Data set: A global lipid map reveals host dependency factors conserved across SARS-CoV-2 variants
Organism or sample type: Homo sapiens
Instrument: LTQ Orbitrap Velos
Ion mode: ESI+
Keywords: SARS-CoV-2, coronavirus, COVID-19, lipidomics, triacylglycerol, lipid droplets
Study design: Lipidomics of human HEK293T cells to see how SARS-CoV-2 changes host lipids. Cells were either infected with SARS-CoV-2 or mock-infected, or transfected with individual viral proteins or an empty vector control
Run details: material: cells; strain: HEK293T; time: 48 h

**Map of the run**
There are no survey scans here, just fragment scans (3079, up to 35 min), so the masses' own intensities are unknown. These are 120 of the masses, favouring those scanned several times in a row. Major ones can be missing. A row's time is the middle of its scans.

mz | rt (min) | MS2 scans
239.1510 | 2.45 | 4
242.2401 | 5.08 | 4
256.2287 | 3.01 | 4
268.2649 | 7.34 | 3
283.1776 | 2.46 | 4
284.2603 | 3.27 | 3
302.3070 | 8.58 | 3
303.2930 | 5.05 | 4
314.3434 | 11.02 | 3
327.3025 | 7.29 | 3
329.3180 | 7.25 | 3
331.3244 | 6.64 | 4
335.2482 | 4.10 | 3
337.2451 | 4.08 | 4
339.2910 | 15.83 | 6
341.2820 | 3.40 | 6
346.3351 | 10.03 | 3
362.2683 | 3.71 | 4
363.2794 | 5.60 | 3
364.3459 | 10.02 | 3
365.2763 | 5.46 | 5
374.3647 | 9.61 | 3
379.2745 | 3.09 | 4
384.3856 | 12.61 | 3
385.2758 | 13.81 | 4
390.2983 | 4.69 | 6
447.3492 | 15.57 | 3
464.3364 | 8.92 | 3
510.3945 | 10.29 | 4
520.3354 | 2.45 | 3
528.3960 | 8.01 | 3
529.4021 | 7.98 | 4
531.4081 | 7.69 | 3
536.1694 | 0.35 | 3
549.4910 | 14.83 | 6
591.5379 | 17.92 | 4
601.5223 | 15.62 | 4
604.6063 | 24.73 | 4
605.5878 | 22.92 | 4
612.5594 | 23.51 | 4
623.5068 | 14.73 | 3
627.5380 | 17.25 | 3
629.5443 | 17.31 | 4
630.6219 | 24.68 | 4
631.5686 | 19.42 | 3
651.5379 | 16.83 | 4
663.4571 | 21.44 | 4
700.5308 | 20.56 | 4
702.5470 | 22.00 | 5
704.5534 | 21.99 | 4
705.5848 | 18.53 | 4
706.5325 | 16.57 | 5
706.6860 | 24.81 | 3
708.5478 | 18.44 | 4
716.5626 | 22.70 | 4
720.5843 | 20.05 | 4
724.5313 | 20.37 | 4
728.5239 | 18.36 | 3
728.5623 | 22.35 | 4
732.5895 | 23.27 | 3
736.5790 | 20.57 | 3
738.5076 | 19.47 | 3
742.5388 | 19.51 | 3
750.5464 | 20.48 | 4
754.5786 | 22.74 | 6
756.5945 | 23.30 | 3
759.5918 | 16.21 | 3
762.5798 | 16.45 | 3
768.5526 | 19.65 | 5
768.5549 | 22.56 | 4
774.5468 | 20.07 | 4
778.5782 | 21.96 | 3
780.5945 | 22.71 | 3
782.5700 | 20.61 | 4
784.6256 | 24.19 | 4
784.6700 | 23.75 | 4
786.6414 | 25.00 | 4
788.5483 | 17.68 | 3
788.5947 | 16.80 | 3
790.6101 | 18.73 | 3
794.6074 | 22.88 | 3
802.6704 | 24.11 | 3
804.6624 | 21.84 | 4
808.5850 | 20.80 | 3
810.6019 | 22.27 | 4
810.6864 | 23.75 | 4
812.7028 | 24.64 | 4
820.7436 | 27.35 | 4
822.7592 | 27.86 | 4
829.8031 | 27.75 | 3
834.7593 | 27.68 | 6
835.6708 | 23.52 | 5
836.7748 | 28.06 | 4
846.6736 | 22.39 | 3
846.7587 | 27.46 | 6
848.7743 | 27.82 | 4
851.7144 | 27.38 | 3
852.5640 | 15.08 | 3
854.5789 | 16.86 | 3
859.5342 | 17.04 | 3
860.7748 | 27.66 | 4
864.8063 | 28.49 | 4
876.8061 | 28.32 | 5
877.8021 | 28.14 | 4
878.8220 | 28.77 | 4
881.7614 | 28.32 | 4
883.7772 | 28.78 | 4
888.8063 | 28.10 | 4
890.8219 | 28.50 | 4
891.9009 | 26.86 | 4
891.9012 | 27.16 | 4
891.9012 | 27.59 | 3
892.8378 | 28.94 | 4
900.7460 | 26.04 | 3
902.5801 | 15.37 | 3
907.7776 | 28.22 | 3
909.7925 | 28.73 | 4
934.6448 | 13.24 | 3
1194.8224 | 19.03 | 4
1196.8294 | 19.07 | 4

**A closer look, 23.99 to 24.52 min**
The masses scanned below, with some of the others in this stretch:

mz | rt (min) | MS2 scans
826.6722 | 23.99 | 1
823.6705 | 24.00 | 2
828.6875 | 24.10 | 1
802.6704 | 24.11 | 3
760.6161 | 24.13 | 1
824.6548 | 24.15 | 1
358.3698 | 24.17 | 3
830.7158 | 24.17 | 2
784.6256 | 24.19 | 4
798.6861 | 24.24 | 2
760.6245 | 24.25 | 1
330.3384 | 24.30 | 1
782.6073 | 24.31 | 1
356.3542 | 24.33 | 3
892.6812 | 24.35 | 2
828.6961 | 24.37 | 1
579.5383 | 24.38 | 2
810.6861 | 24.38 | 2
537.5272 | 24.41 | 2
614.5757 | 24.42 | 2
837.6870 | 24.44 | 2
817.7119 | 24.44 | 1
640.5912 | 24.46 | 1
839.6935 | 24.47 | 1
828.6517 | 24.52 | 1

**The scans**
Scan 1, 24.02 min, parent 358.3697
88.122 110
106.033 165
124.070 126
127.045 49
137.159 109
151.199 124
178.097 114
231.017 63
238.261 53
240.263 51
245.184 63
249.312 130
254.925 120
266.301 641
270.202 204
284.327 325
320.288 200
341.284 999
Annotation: Ion formula probably C22H48NO2+.

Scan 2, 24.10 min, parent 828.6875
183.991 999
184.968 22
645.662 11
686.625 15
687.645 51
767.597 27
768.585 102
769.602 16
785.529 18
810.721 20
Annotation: Ion formula probably C48H95NO7P+. This scan alone may not settle the call.

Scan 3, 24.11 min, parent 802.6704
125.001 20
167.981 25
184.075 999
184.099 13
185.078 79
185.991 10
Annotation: [M+H]+ of PC O-38:1, C46H92NO7P (rule-based lipid annotation). Sum composition; the individual chains are not resolved.
Peak assignments: 184.075: C5H15NO4P+

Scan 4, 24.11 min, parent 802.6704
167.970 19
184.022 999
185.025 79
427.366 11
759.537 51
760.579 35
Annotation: Ion formula probably C46H93NO7P+. This scan alone may not settle the call.

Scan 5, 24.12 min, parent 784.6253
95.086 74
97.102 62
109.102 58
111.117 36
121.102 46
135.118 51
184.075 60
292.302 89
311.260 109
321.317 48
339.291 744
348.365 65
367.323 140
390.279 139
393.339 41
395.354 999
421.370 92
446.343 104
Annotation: Lipid PE O-40:3 (C45H86NO7P, [M+H]+); chains and positions are not fixed.
Peak assignments: 446.343: C24H49NO4P+; 421.370: C27H49O3+; 395.354: C25H47O3+; 393.339: C25H45O3+; 390.279: C20H41NO4P+; 367.323: C23H43O3+; 348.365: C24H46N+; 339.291: C21H39O3+; 321.317: C22H41O+; 311.260: C19H35O3+; 292.302: C20H38N+; 184.075: C5H15NO4P+; 135.118: C10H15+; 121.102: C9H13+; 109.102: C8H13+; 97.102: C7H13+; 95.086: C7H11+

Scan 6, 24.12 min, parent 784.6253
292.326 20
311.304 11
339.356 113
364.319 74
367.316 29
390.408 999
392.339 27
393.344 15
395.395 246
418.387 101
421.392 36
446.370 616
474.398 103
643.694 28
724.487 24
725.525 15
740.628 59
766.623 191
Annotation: Ion formula probably C45H87NO7P+.

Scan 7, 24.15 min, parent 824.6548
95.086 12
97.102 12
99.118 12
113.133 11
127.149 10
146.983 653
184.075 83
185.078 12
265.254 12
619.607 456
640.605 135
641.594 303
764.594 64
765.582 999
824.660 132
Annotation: Elutes with scan 3, and together they fit one molecule, C46H92NO7P, as [M+H]+ there and [M+Na]+ here. That would make the ion C46H92NNaO7P+.
Peak assignments: 824.660: C46H92NNaO7P+ precursor; 765.582: C43H83NaO7P+ (C3H9N lost); 619.607: C41H79O3+; 146.983: C2H5NaO4P+

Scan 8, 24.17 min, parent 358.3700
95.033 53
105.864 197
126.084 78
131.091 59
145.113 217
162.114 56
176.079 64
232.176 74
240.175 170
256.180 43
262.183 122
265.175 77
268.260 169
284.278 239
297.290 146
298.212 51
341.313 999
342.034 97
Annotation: Ion formula probably C22H48NO2+.

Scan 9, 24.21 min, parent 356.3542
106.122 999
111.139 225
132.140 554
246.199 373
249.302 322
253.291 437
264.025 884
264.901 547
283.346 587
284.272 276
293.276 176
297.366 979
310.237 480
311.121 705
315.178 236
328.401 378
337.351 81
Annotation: The ion is C22H46NO2+.

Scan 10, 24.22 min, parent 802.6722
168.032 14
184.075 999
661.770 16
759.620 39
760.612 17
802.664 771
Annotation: [M+H]+ of PC O-38:1, C46H92NO7P (rule-based lipid annotation). Sum composition; the individual chains are not resolved.
Peak assignments: 802.664: C46H93NO7P+ precursor; 184.075: C5H15NO4P+

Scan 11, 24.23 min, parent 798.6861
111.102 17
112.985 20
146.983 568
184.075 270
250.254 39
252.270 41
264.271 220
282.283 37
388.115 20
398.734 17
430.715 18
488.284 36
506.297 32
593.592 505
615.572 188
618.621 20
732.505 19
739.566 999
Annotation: Ion formula probably C47H92NO8+. This scan alone may not settle the call.

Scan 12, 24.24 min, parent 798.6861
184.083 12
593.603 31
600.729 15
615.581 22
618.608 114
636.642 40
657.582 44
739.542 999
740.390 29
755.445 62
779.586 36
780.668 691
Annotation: Ion formula probably C47H92NO8+.

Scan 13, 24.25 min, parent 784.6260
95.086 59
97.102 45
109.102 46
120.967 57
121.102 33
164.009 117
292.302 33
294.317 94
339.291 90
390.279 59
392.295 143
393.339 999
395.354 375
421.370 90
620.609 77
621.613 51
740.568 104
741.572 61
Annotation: Ion C45H87NO7P+, likely [M+H]+ of C45H86NO7P; structure open. Likely class: Glycerophospholipids.
Peak assignments: 421.370: C27H49O3+; 395.354: C25H47O3+; 393.339: C25H45O3+; 392.295: C20H43NO4P+; 390.279: C20H41NO4P+; 339.291: C21H39O3+; 294.317: C20H40N+; 109.102: C8H13+; 97.102: C7H13+; 95.086: C7H11+

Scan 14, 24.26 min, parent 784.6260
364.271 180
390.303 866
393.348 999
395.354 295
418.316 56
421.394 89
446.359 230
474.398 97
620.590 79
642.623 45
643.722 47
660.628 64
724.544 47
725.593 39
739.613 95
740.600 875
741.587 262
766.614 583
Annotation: The ion is C45H87NO7P+. Likely class: Glycerophospholipids.
Peak assignments: 766.614: C45H85NO6P+ (H2O lost); 740.600: C43H83NO6P+ (C2H4O lost); 642.623: C43H80NO2+; 474.398: C30H52NO3+; 390.303: C24H40NO3+

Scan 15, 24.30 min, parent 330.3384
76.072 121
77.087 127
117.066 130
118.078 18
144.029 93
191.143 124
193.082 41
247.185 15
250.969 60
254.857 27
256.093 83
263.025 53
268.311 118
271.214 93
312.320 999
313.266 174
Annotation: Ion formula probably C20H44NO2+. Much of the strong signal is not assigned to this ion.

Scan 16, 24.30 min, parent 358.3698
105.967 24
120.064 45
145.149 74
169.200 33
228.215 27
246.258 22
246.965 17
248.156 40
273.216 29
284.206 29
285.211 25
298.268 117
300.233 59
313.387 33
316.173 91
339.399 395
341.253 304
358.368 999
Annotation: Ion formula probably C22H48NO2+. This scan alone may not settle the call.

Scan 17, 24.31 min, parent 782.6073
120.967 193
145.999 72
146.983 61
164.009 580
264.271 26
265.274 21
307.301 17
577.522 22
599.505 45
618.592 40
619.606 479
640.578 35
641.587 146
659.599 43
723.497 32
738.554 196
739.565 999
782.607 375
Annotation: Tentatively the lipid PE O-38:1 (C43H86NO7P, [M+Na]+).
Peak assignments: 782.607: C43H86NNaO7P+ precursor; 739.565: C41H81NaO7P+ (C2H5N lost); 659.599: C41H80NaO4+; 641.587: C41H78NaO3+; 619.606: C41H79O3+; 164.009: C2H8NNaO4P+; 146.983: C2H5NaO4P+; 145.999: C2H6NNaO3P+

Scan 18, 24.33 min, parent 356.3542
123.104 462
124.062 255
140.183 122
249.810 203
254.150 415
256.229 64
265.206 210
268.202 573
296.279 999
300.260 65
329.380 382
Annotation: Ion formula probably C22H46NO2+. Much of the strong signal is not assigned to this ion.

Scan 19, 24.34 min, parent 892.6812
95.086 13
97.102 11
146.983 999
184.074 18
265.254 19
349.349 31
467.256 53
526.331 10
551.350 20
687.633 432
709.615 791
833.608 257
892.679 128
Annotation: Ion C50H96NNaO8P+, likely [M+Na]+ of C50H96NO8P; structure open. Likely class: Glycerophospholipids.
Peak assignments: 892.679: C50H96NNaO8P+ precursor; 833.608: C47H87NaO8P+ (C3H9N lost); 687.633: C45H83O4+; 467.256: C23H41NaO6P+; 146.983: C2H5NaO4P+

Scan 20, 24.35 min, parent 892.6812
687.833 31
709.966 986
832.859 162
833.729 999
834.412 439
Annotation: The ion is C50H96NNaO8P+. This scan alone may not settle the call. Much of the strong signal is not assigned to this ion.

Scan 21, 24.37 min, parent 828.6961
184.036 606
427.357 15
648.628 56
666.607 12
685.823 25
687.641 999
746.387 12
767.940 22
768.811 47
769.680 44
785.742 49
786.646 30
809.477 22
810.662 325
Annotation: Ion formula probably C48H94NO9+.
Peak assignments: 810.662: C48H90O9+•

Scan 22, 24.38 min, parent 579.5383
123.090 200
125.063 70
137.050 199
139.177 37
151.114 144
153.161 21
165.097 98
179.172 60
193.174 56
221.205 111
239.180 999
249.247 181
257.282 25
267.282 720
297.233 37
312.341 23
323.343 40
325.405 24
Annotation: The ion is C37H71O4+. This scan alone may not settle the call.

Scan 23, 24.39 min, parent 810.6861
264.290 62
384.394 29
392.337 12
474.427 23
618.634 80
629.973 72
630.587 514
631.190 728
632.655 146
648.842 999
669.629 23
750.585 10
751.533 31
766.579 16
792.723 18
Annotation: Ion formula probably C48H92NO8+. Much of the strong signal is not assigned to this ion.

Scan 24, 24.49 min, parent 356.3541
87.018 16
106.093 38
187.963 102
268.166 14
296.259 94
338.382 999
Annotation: The ion is C22H46NO2+. Much of the strong signal is not assigned to this ion.

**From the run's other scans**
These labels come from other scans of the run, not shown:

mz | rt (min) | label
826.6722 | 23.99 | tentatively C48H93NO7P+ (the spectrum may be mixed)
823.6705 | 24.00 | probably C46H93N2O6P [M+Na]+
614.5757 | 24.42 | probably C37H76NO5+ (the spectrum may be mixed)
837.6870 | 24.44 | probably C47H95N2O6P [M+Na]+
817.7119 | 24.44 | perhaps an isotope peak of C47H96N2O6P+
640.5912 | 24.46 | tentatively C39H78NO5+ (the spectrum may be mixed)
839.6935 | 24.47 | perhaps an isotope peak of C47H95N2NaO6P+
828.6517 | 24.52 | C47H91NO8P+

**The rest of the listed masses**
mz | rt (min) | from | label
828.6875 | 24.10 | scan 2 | tentatively C48H95NO7P+
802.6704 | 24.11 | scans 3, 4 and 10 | PC O-38:1, C46H92NO7P [M+H]+
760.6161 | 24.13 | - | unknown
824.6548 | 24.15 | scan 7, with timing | probably [M+Na]+ of the molecule that gives 802.6704 (PC O-38:1)
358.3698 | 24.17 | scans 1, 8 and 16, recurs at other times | tentatively C22H48NO2+ (perhaps background, or a peak's tail)
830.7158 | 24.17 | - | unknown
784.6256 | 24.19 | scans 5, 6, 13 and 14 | PE O-40:3, C45H86NO7P [M+H]+
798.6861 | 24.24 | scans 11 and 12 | tentatively C47H92NO8+
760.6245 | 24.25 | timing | probably [M+H]+ of the molecule that gives 782.6073 (tentatively PE O-38:1)
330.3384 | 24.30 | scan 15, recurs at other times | tentatively C20H44NO2+ (the spectrum may be mixed) (perhaps background, or a peak's tail)
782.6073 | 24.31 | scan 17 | tentatively PE O-38:1, C43H86NO7P [M+Na]+
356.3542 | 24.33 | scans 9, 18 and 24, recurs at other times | probably C22H46NO2+ (perhaps background, or a peak's tail)
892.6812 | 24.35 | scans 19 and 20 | probably C50H96NO8P [M+Na]+
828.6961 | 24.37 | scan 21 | tentatively C48H94NO9+
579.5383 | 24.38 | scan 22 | probably C37H71O4+
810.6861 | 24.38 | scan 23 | tentatively C48H92NO8+ (the spectrum may be mixed)
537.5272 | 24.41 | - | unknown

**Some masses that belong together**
- At 24.11 min, 2 masses probably come from one molecule, PC O-38:1 (C46H92NO7P): 802.6704 [M+H]+ and 824.6548 [M+Na]+.
- At 24.31 min, 2 masses probably come from one molecule, tentatively PE O-38:1 (C43H86NO7P): 782.6073 [M+Na]+ and 760.6245 [M+H]+.